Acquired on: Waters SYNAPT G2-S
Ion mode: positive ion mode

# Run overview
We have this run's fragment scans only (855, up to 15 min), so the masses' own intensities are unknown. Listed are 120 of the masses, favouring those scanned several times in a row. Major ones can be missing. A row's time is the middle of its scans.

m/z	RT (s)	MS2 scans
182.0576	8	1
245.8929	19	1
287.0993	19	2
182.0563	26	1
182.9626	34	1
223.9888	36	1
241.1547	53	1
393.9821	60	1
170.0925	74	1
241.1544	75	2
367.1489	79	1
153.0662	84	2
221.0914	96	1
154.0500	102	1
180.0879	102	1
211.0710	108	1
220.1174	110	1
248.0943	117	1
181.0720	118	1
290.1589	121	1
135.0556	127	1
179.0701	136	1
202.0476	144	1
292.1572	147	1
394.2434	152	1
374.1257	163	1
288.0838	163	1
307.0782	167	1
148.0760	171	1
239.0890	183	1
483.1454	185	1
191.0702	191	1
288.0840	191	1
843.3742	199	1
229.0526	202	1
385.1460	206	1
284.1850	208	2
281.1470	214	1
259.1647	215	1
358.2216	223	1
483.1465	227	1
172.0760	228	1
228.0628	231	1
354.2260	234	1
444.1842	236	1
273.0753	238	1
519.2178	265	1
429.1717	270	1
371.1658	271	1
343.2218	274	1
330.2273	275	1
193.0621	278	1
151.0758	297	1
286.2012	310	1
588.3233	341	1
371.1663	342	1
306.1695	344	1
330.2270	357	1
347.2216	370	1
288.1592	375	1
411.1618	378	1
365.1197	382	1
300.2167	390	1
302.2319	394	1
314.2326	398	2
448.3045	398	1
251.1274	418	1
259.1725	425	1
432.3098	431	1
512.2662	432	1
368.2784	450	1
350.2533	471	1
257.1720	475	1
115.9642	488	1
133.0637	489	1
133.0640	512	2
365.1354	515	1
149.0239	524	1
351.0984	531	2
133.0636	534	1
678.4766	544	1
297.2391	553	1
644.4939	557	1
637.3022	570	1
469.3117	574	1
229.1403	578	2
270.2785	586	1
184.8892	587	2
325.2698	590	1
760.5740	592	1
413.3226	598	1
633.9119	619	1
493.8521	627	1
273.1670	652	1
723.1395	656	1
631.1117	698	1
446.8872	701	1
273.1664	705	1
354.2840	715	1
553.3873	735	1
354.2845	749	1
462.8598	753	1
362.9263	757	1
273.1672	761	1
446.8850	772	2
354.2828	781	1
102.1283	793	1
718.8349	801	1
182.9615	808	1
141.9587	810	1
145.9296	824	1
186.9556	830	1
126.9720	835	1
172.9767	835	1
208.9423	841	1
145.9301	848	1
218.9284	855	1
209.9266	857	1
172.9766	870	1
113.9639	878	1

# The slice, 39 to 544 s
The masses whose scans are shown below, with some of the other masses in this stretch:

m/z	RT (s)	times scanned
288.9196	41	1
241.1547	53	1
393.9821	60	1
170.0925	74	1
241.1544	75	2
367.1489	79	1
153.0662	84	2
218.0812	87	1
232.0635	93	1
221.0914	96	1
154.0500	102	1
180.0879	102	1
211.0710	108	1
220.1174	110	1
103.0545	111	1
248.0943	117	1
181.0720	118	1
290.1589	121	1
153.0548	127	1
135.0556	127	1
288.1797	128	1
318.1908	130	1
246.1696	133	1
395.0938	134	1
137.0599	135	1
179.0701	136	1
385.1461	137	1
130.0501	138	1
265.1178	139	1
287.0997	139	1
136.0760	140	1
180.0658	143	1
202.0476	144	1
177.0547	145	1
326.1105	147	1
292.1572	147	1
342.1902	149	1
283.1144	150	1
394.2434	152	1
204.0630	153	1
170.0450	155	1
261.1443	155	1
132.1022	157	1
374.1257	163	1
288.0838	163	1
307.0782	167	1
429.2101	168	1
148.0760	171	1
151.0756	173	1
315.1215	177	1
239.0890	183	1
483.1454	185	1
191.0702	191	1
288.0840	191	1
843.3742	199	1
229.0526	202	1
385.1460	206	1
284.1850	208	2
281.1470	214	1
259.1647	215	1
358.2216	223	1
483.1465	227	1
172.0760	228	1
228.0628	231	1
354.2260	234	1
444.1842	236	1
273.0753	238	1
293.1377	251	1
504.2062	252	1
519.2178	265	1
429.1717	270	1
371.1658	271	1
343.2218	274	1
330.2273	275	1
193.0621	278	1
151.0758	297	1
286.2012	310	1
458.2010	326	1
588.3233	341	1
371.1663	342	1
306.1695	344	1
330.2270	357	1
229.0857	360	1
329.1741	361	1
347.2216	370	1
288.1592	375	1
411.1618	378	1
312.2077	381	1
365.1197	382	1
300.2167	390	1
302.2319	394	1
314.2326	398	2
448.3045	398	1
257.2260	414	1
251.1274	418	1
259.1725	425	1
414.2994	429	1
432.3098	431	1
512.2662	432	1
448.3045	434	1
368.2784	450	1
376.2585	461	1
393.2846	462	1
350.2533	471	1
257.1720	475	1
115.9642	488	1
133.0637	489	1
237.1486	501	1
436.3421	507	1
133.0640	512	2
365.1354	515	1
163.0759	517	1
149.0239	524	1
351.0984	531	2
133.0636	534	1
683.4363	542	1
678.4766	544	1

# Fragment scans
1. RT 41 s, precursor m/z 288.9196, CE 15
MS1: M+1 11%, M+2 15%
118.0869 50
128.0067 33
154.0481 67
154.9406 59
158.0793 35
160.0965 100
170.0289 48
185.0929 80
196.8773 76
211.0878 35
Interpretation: Likely inorganic or metal-containing ion. This scan alone may not settle the call. Confidence 0.78.

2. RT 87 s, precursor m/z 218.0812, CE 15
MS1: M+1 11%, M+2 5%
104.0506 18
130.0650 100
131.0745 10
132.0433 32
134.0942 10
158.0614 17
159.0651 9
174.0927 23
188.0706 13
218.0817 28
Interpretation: C12H12NO3+; most likely C12H11NO3 as [M+H]+. No structure assigned. Confidence 0.86.
Assigned peaks:
218.0817 C12H12NO3+ precursor
188.0706 C11H10NO2+ loss of CH2O
174.0927 C11H12NO+ loss of CO2
158.0614 C10H8NO+ loss of C2H4O2
132.0433 C8H6NO+ loss of C4H6O2
130.0650 C9H8N+ loss of C3H4O3
104.0506 C7H6N+

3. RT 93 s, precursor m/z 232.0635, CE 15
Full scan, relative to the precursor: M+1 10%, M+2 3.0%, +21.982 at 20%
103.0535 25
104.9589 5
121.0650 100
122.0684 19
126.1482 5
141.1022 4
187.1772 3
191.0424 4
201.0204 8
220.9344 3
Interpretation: Formula candidates: C9H14NO4S+, score 0.39. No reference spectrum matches.

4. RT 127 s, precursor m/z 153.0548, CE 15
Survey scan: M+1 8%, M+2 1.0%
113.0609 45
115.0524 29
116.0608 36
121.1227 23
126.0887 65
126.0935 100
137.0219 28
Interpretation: Tentative composition C8H9O3+. Much of the strong signal is not assigned to this ion.

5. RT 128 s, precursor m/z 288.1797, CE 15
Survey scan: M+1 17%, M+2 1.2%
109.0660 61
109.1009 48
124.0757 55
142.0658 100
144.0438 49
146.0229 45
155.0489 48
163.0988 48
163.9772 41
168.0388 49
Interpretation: Fragments with one fitting formula: 142.0658 C10H8N+, 109.0660 C7H9O+. Formula candidates: C14H26NO5+, score 0.41. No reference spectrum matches.

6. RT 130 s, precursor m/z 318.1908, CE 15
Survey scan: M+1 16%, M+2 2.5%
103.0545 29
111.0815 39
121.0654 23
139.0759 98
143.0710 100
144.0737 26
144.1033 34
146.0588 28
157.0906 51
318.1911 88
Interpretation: Probably CAR 8:1;O2, C15H27NO6, as [M+H]+. This scan alone may not settle the call. Confidence 0.73.
Assigned peaks:
318.1911 C15H28NO6+ precursor
146.0588 C9H8NO+
144.1033 C7H14NO2+
143.0710 C7H11O3+
139.0759 C8H11O2+
121.0654 C8H9O+
111.0815 C7H11O+
103.0545 C8H7+

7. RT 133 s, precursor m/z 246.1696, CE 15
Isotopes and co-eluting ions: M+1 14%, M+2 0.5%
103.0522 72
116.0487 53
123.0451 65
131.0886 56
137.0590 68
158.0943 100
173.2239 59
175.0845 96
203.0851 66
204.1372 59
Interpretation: Tentative composition C12H24NO4+. Much of the strong signal is not assigned to this ion.

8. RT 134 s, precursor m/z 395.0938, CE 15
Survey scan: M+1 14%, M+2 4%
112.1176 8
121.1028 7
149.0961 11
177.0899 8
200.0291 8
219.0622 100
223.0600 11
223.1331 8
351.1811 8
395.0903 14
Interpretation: Tentative composition C16H20NaO10+. This scan alone may not settle the call. Confidence 0.90.
Assigned peaks:
223.1331 C13H19O3+
223.0600 C11H11O5+
219.0622 C10H12NaO4+
149.0961 C10H13O+

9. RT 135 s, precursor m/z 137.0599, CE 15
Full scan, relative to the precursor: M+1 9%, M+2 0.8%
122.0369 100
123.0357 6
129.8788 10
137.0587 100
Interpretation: Ion formula C8H9O2+; adduct and structure open. Confidence 0.94.

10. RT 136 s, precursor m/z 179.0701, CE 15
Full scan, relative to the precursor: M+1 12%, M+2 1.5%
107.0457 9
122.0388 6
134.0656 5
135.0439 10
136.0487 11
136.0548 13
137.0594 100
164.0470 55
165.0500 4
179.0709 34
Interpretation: Ion formula C10H11O3+; adduct and structure open. Confidence 0.99.
Assigned peaks:
179.0709 C10H11O3+ precursor
137.0594 C8H9O2+ loss of C2H2O
135.0439 C8H7O2+ loss of C2H4O
Chance of each structure:
0.25 4Hydroxy3MEthoxyPhenylPropionic acid, COc1cc(CCC(=O)O)ccc1O as [M+H-H2O]+
0.05 3-(3-hydroxy-4-methoxyphenyl)prop-1-en-1-one, COc1ccc(CC=C=O)cc1O as [M+H]+
0.70 something else

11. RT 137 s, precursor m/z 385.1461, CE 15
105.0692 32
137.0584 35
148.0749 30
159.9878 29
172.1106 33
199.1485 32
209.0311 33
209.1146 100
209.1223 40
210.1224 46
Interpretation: Tentative composition C16H26NaO9+. This scan alone may not settle the call. Confidence 0.80. The spectrum may be mixed.
Assigned peaks:
209.1146 C10H18NaO3+
209.0311 C6H9O8+
199.1485 C15H19+
105.0692 C8H9+

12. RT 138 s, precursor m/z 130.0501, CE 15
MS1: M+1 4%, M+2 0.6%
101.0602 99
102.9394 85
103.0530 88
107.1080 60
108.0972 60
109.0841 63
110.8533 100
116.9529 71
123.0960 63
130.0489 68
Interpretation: Tentative composition C5H8NO3+. Much of the strong signal is not assigned to this ion.

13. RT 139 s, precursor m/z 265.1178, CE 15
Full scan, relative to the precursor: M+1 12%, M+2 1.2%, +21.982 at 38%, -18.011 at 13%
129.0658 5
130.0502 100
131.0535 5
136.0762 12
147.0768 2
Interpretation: Phenylacetylglutamine, NC(=O)CCC(NC(=O)Cc1ccccc1)C(=O)O; C13H16N2O4, [M+H]+. No standard was run. Confidence 0.94. Likely class: Carboxylic acids and derivatives.
Assigned peaks:
136.0762 C8H10NO+ (piece *NC(=O)Cc1ccccc1)
130.0502 C5H8NO3+ (piece *C(CCC(N)=O)C(=O)O)
129.0658 C5H9N2O2+
Chance of each structure for C13H16N2O4 [M+H]+:
0.94 Phenylacetylglutamine, NC(=O)CCC(NC(=O)Cc1ccccc1)C(=O)O
0.06 something else

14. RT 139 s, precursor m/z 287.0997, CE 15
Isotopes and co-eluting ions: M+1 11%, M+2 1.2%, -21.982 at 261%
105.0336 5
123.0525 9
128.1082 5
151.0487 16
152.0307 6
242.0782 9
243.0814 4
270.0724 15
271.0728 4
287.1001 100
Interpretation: Appears at about the same time as scan 13, and the two masses fit one molecule, C13H16N2O4, as [M+H]+ there and [M+Na]+ here. Tentatively Phenylacetylglutamine, NC(=O)CCC(NC(=O)Cc1ccccc1)C(=O)O or a related isomer (C13H16N2O4, [M+Na]+). Confidence 0.55. Likely class: Carboxylic acids and derivatives.
Assigned peaks:
287.1001 C13H16N2NaO4+ precursor
270.0724 C13H13NNaO4+ loss of NH3
242.0782 C12H13NNaO3+ loss of CH3NO
152.0307 C5H7NNaO3+
151.0487 C5H8N2NaO2+
128.1082 C7H14NO+
123.0525 C4H8N2NaO+
105.0336 C7H5O+
Chance of each structure for C13H16N2O4 [M+Na]+:
0.25 Phenylacetylglutamine, NC(=O)CCC(NC(=O)Cc1ccccc1)C(=O)O
0.75 something else

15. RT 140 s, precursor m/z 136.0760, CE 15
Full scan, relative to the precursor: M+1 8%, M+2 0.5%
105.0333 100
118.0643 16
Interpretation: Ion formula C8H10NO+; adduct and structure open. This scan alone may not settle the call. Confidence 0.93.
Assigned peaks:
118.0643 C8H8N+ loss of H2O
105.0333 C7H5O+ loss of CH5N

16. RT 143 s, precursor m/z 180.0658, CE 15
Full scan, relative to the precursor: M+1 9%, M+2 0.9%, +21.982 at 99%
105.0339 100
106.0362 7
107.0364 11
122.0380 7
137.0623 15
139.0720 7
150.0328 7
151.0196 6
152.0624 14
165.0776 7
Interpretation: Ion formula C9H10NO3+; adduct and structure open. Confidence 0.94.
Assigned peaks:
105.0339 C7H5O+ loss of C2H5NO2

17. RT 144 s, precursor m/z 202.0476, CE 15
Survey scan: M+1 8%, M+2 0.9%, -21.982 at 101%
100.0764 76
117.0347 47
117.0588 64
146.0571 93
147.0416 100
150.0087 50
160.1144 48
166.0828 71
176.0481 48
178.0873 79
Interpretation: Ion formula C9H9NNaO3+; adduct and structure open. Another ion of the same compound would help confirm this.

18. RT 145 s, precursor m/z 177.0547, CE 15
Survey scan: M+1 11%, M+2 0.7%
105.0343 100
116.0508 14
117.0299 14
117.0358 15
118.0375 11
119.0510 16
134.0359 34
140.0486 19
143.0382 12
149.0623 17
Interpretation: Tentative composition C10H9O3+. Confidence 0.64.
Assigned peaks:
105.0343 C7H5O+ loss of C3H4O2

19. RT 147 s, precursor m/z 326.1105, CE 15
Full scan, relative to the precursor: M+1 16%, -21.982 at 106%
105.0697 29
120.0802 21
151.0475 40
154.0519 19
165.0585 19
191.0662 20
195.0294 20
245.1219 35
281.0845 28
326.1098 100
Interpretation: Likely indol-3-ylacetylglutamine, NC(=O)CCC(NC(=O)Cc1c[nH]c2ccccc12)C(=O)O (C15H17N3O4, [M+Na]+). Confidence 0.70. Likely class: Carboxylic acids and derivatives. This scan alone may not settle the call.
Assigned peaks:
326.1098 C15H17N3NaO4+ precursor
151.0475 C5H8N2NaO2+
120.0802 C8H10N+
105.0697 C8H9+
Chance of each structure for C15H17N3O4 [M+Na]+:
0.70 indol-3-ylacetylglutamine, NC(=O)CCC(NC(=O)Cc1c[nH]c2ccccc12)C(=O)O
0.03 NC(=O)CCC(NC(=O)Cc1cc2ccccc2[nH]1)C(=O)O
0.27 something else

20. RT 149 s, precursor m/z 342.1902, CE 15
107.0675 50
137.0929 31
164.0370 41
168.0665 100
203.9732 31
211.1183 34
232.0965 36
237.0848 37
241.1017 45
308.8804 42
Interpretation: Formula: undetermined. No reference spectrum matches. The spectrum may be mixed.

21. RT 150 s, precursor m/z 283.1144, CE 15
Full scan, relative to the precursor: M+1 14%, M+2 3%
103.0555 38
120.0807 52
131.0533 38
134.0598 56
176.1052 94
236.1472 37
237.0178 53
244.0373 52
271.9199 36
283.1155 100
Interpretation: Fragments with one fitting formula: 120.0807 C8H10N+, 103.0555 C8H7+. Often a marker: 120.0807 (phenylalanine immonium); isomers are possible. Formula: undetermined. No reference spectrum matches.

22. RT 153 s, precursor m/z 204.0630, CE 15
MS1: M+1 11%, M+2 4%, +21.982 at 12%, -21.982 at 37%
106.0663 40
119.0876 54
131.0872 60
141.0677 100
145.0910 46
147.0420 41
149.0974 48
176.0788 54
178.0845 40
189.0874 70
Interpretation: Ion formula C9H11NNaO3+; adduct and structure open. Another ion of the same compound would help confirm this. Much of the strong signal is not assigned to this ion.

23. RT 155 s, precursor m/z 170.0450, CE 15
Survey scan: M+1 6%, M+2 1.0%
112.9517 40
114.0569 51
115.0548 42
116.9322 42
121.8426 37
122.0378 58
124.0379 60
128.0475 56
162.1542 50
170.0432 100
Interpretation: Formula: undetermined. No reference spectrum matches.

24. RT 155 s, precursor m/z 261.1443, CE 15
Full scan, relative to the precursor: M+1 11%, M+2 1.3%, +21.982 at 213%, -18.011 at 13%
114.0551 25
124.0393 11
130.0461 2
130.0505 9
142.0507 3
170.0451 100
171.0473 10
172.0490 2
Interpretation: Tentative composition C11H21N2O5+. Another ion of the same compound would help confirm this. Much of the strong signal is not assigned to this ion.

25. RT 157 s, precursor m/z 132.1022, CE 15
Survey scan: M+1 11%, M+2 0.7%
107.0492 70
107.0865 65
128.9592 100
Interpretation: Tentative composition C6H14NO2+. Much of the strong signal is not assigned to this ion.

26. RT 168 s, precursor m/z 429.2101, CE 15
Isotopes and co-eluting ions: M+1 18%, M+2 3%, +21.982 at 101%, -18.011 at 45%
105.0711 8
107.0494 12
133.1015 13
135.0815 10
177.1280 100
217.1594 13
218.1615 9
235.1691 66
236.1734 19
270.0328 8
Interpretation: C21H33O9+; most likely C21H32O9 as [M+H]+. No structure assigned. Confidence 0.91.
Assigned peaks:
235.1691 C15H23O2+
217.1594 C15H21O+
177.1280 C12H17O+
135.0815 C9H11O+
133.1015 C10H13+
107.0494 C7H7O+
105.0711 C8H9+

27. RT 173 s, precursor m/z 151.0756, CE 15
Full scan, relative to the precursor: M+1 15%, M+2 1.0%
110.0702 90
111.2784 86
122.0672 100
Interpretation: Tentative composition C9H11O2+. Possibly formed in the source. Much of the strong signal is not assigned to this ion.

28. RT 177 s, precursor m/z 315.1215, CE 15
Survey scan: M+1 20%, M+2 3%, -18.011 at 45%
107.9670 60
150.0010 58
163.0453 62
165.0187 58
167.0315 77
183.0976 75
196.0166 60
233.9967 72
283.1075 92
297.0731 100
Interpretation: Tentative composition C18H19O5+. The call may need more than this one scan. Much of the strong signal is not assigned to this ion.

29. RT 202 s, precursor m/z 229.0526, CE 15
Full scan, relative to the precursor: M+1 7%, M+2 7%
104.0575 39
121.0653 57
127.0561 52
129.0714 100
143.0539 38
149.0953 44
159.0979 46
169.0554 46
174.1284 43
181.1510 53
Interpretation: Losses from the precursor: SO3 to 149.0953, C3H2O3 to 143.0539. Formula: undetermined. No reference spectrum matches.

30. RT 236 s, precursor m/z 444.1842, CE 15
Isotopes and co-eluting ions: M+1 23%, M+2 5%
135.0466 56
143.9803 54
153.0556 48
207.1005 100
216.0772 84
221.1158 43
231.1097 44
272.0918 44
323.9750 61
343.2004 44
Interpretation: Formula: undetermined. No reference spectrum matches.

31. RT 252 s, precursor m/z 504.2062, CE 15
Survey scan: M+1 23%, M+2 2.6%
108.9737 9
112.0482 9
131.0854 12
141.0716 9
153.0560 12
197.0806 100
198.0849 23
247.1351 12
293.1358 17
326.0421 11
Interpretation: C22H34NO12+; most likely C22H30O12 as [M+NH4]+. No structure assigned. This scan alone may not settle the call. Confidence 0.92.
Assigned peaks:
197.0806 C10H13O4+
153.0560 C8H9O3+
131.0854 C10H11+

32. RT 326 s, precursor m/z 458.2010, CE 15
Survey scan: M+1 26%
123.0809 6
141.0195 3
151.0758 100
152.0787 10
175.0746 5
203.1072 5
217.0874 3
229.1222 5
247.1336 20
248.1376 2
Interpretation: C21H32NO10+; most likely C21H28O10 as [M+NH4]+. No structure assigned. Confidence 0.98. Likely class: Organooxygen compounds.
Assigned peaks:
247.1336 C15H19O3+
229.1222 C15H17O2+
203.1072 C13H15O2+
175.0746 C11H11O2+
151.0758 C9H11O2+
123.0809 C8H11O+
Chance of each structure for C21H28O10 [M+NH4]+:
0.45 gamma-CEHC glucuronide, Cc1c(OC2OC(C(=O)O)C(O)C(O)C2O)cc2c(c1C)OC(C)(CCC(=O)O)CC2
0.55 something else

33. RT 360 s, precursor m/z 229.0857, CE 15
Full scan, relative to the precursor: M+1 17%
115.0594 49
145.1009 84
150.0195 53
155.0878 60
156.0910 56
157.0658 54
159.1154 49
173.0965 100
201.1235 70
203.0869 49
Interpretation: Tentative composition C14H13O3+. Much of the strong signal is not assigned to this ion.

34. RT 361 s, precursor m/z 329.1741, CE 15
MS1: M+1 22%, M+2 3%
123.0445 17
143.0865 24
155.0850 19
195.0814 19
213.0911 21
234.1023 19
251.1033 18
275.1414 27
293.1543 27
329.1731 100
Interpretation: Ion formula C20H25O4+; adduct and structure open. Confidence 0.95.
Assigned peaks:
329.1731 C20H25O4+ precursor
293.1543 C20H21O2+ loss of 2 H2O
275.1414 C20H19O+ loss of 3 H2O
213.0911 C14H13O2+
195.0814 C14H11O+
155.0850 C12H11+
143.0865 C11H11+
123.0445 C7H7O2+

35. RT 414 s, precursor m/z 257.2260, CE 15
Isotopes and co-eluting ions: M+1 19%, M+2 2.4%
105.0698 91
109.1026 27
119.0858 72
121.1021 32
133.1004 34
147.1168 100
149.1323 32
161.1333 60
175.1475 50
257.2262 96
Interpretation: Ion formula C19H29+; adduct and structure open. Confidence 1.00.
Assigned peaks:
257.2262 C19H29+ precursor
175.1475 C13H19+ loss of C6H10
161.1333 C12H17+ loss of C7H12
149.1323 C11H17+
147.1168 C11H15+
133.1004 C10H13+
121.1021 C9H13+
119.0858 C9H11+
109.1026 C8H13+
105.0698 C8H9+
Chance of each structure:
0.16 Androstane-3,17-diol, CC12CCC3C(CCC4CC(O)CCC43C)C1CCC2O as [M+H-2H2O]+
0.09 CC12CCCC1C1CC=C3CC(O)CCC3(C)C1CC2 as [M+H-H2O]+
0.09 CC12CCCC=C1CCC1C2CCC2(C)C(O)CCC12 as [M+H-H2O]+
0.66 something else

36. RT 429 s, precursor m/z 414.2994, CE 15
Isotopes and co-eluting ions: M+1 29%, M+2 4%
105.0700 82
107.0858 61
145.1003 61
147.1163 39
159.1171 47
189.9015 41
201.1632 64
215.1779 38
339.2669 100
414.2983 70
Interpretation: [M+H-2H2O]+ of C26H43NO5: glycodeoxycholic acid, CC(CCC(=O)NCC(=O)O)C1CCC2C3CCC4CC(O)CCC4(C)C3CC(O)C12C, or an isomer much like it. Confidence 0.93.
Assigned peaks:
414.2983 C26H40NO3+ precursor
339.2669 C24H35O+ loss of C2H5NO2
215.1779 C16H23+
201.1632 C15H21+
159.1171 C12H15+
147.1163 C11H15+
145.1003 C11H13+
107.0858 C8H11+
105.0700 C8H9+
Chance of each structure for C26H43NO5 [M+H-2H2O]+:
0.44 glycodeoxycholic acid, CC(CCC(=O)NCC(=O)O)C1CCC2C3CCC4CC(O)CCC4(C)C3CC(O)C12C
0.14 Glycoursodeoxycholic acid, CC(CCC(=O)NCC(=O)O)C1CCC2C3C(O)CC4CC(O)CCC4(C)C3CCC12C
0.42 something else

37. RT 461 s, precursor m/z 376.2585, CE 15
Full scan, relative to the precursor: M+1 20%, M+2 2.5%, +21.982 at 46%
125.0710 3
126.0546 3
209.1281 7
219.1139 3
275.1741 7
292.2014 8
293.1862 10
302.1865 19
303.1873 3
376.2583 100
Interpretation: [M+H]+ of C21H33N3O3; best candidate, uncertain: CC(C)(C)C(=O)Nc1cc(NC(=O)C(C)(C)C)cc(NC(=O)C(C)(C)C)c1. Confidence 0.69. Likely class: Benzene and substituted derivatives.
Assigned peaks:
376.2583 C21H34N3O3+ precursor
302.1865 C17H24N3O2+ loss of C4H10O
293.1862 C16H25N2O3+ loss of C5H9N
292.2014 C16H26N3O2+ loss of C5H8O
275.1741 C16H23N2O2+
219.1139 C12H15N2O2+
209.1281 C11H17N2O2+
126.0546 C6H8NO2+
125.0710 C6H9N2O+
Chance of each structure for C21H33N3O3 [M+H]+:
0.69 CC(C)(C)C(=O)Nc1cc(NC(=O)C(C)(C)C)cc(NC(=O)C(C)(C)C)c1
0.31 something else

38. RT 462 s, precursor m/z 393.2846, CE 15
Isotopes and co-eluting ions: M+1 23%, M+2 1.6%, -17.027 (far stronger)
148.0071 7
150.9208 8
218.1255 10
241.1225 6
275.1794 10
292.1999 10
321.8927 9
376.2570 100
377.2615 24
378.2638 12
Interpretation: Elutes with scan 37, and the two masses fit one molecule, C21H33N3O3, as [M+H]+ there and [M+NH4]+ here. So this ion is probably C21H37N4O3+.
Assigned peaks:
376.2570 C21H34N3O3+ loss of NH3
292.1999 C16H26N3O2+

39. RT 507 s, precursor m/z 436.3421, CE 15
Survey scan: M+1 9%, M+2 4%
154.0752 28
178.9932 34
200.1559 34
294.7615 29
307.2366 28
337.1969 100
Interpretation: Tentative composition C26H46NO4+. Much of the strong signal is not assigned to this ion.

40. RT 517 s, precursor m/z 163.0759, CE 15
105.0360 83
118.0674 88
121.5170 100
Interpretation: Ion formula C10H11O2+; adduct and structure open. This scan alone may not settle the call. Much of the strong signal is not assigned to this ion. The spectrum may be mixed.

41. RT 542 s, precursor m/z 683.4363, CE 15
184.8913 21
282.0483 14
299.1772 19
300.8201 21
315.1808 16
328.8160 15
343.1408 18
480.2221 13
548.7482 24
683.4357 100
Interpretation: Tentative composition C37H63O11+. This scan alone may not settle the call.

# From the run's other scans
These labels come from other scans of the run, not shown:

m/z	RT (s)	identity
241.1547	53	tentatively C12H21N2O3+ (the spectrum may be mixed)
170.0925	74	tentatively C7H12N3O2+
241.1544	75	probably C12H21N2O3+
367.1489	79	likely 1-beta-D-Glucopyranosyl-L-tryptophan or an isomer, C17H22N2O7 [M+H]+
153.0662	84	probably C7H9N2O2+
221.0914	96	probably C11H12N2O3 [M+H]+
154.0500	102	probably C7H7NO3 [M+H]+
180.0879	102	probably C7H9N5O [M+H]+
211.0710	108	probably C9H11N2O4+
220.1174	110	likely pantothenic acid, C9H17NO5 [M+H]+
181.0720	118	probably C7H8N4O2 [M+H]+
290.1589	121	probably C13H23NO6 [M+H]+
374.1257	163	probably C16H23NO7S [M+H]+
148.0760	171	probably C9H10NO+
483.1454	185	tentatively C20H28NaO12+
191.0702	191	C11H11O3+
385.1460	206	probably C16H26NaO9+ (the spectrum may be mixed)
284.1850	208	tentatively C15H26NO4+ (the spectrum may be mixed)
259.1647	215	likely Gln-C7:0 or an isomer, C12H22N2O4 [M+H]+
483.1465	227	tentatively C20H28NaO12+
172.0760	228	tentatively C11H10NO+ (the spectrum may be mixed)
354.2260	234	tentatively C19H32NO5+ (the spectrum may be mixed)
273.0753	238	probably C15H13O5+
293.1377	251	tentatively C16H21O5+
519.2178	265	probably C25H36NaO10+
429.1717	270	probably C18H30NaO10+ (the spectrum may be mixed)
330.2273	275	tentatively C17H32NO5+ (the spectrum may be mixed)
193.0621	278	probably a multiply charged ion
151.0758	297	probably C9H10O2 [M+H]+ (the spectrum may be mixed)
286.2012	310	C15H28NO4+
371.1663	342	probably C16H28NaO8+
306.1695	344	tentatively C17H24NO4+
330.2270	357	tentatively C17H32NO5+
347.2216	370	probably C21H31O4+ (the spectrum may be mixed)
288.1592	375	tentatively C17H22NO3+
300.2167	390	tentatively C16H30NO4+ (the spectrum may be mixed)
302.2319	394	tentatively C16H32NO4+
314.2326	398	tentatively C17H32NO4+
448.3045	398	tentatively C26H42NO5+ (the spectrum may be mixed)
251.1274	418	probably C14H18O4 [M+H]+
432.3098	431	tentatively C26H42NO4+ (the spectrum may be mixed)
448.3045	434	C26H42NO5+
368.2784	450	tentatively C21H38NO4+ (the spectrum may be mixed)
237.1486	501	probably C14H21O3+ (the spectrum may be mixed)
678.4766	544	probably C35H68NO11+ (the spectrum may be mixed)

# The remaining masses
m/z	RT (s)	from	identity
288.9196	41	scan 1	probably an inorganic or metal-containing ion
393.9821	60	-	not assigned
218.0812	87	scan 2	probably C12H11NO3 [M+H]+
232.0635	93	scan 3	not assigned
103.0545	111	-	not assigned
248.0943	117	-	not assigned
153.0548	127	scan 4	tentatively C8H9O3+ (the spectrum may be mixed)
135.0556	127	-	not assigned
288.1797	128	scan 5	not assigned
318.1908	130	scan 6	likely CAR 8:1;O2, C15H27NO6 [M+H]+
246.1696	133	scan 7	tentatively C12H24NO4+ (the spectrum may be mixed)
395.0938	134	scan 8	tentatively C16H20NaO10+
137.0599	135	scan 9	C8H9O2+
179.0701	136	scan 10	C10H11O3+
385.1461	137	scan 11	tentatively C16H26NaO9+ (the spectrum may be mixed)
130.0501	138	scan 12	tentatively C5H8NO3+ (the spectrum may be mixed)
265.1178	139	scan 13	Phenylacetylglutamine, C13H16N2O4 [M+H]+
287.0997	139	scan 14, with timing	probably [M+Na]+ of the molecule that gives 265.1178 (Phenylacetylglutamine)
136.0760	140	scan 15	probably C8H10NO+
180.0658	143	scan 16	C9H10NO3+
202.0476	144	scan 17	probably C9H9NNaO3+
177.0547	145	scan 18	tentatively C10H9O3+
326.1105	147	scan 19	likely indol-3-ylacetylglutamine, C15H17N3O4 [M+Na]+
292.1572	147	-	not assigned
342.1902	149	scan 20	not assigned
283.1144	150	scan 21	not assigned
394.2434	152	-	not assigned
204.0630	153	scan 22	probably C9H11NNaO3+ (the spectrum may be mixed)
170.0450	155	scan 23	not assigned
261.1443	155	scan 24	tentatively C11H21N2O5+ (the spectrum may be mixed)
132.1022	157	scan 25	tentatively C6H14NO2+ (the spectrum may be mixed)
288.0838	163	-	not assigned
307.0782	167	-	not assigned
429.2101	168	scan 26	probably C21H32O9 [M+H]+
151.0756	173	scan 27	tentatively C9H11O2+ (the spectrum may be mixed)
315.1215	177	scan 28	tentatively C18H19O5+ (the spectrum may be mixed)
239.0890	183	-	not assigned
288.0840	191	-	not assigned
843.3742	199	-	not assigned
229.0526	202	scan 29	not assigned
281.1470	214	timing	probably [M+Na]+ of the molecule that gives 259.1647 (likely Gln-C7:0 or an isomer)
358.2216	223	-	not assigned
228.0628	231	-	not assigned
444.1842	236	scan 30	not assigned
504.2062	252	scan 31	probably C22H30O12 [M+NH4]+
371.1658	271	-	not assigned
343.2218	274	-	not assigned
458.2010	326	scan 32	probably C21H28O10 [M+NH4]+
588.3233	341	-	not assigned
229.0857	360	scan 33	tentatively C14H13O3+ (the spectrum may be mixed)
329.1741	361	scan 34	C20H25O4+
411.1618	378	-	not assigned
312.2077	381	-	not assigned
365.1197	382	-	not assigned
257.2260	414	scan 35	C19H29+
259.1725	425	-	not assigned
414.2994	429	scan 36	glycodeoxycholic acid or an isomer, C26H43NO5 [M+H-2H2O]+
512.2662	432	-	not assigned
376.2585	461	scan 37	tentatively CC(C)(C)C(=O)Nc1cc(NC(=O)C(C)(C)C)cc(NC(=O)C(C)(C)C)c1, C21H33N3O3 [M+H]+, usually a lab contaminant
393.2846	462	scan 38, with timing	probably [M+NH4]+ of the molecule that gives 376.2585 (C21H33N3O3), usually a lab contaminant
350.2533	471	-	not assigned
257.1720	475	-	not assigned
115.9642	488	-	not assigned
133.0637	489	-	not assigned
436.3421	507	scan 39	tentatively C26H46NO4+ (the spectrum may be mixed)
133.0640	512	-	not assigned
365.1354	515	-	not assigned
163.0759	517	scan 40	probably C10H11O2+ (the spectrum may be mixed)
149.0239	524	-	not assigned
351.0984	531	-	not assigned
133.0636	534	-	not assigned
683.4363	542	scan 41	tentatively C37H63O11+

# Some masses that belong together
- At 139 s, 2 masses probably come from one molecule, Phenylacetylglutamine (C13H16N2O4): 265.1178 [M+H]+ and 287.0997 [M+Na]+.
- At 215 s, 2 masses probably come from one molecule, likely Gln-C7:0 or an isomer (C12H22N2O4): 259.1647 [M+H]+ and 281.1470 [M+Na]+.
- At 461 s, 2 masses probably come from one molecule, tentatively CC(C)(C)C(=O)Nc1cc(NC(=O)C(C)(C)C)cc(NC(=O)C(C)(C)C)c1 (C21H33N3O3), usually a lab contaminant: 376.2585 [M+H]+ and 393.2846 [M+NH4]+.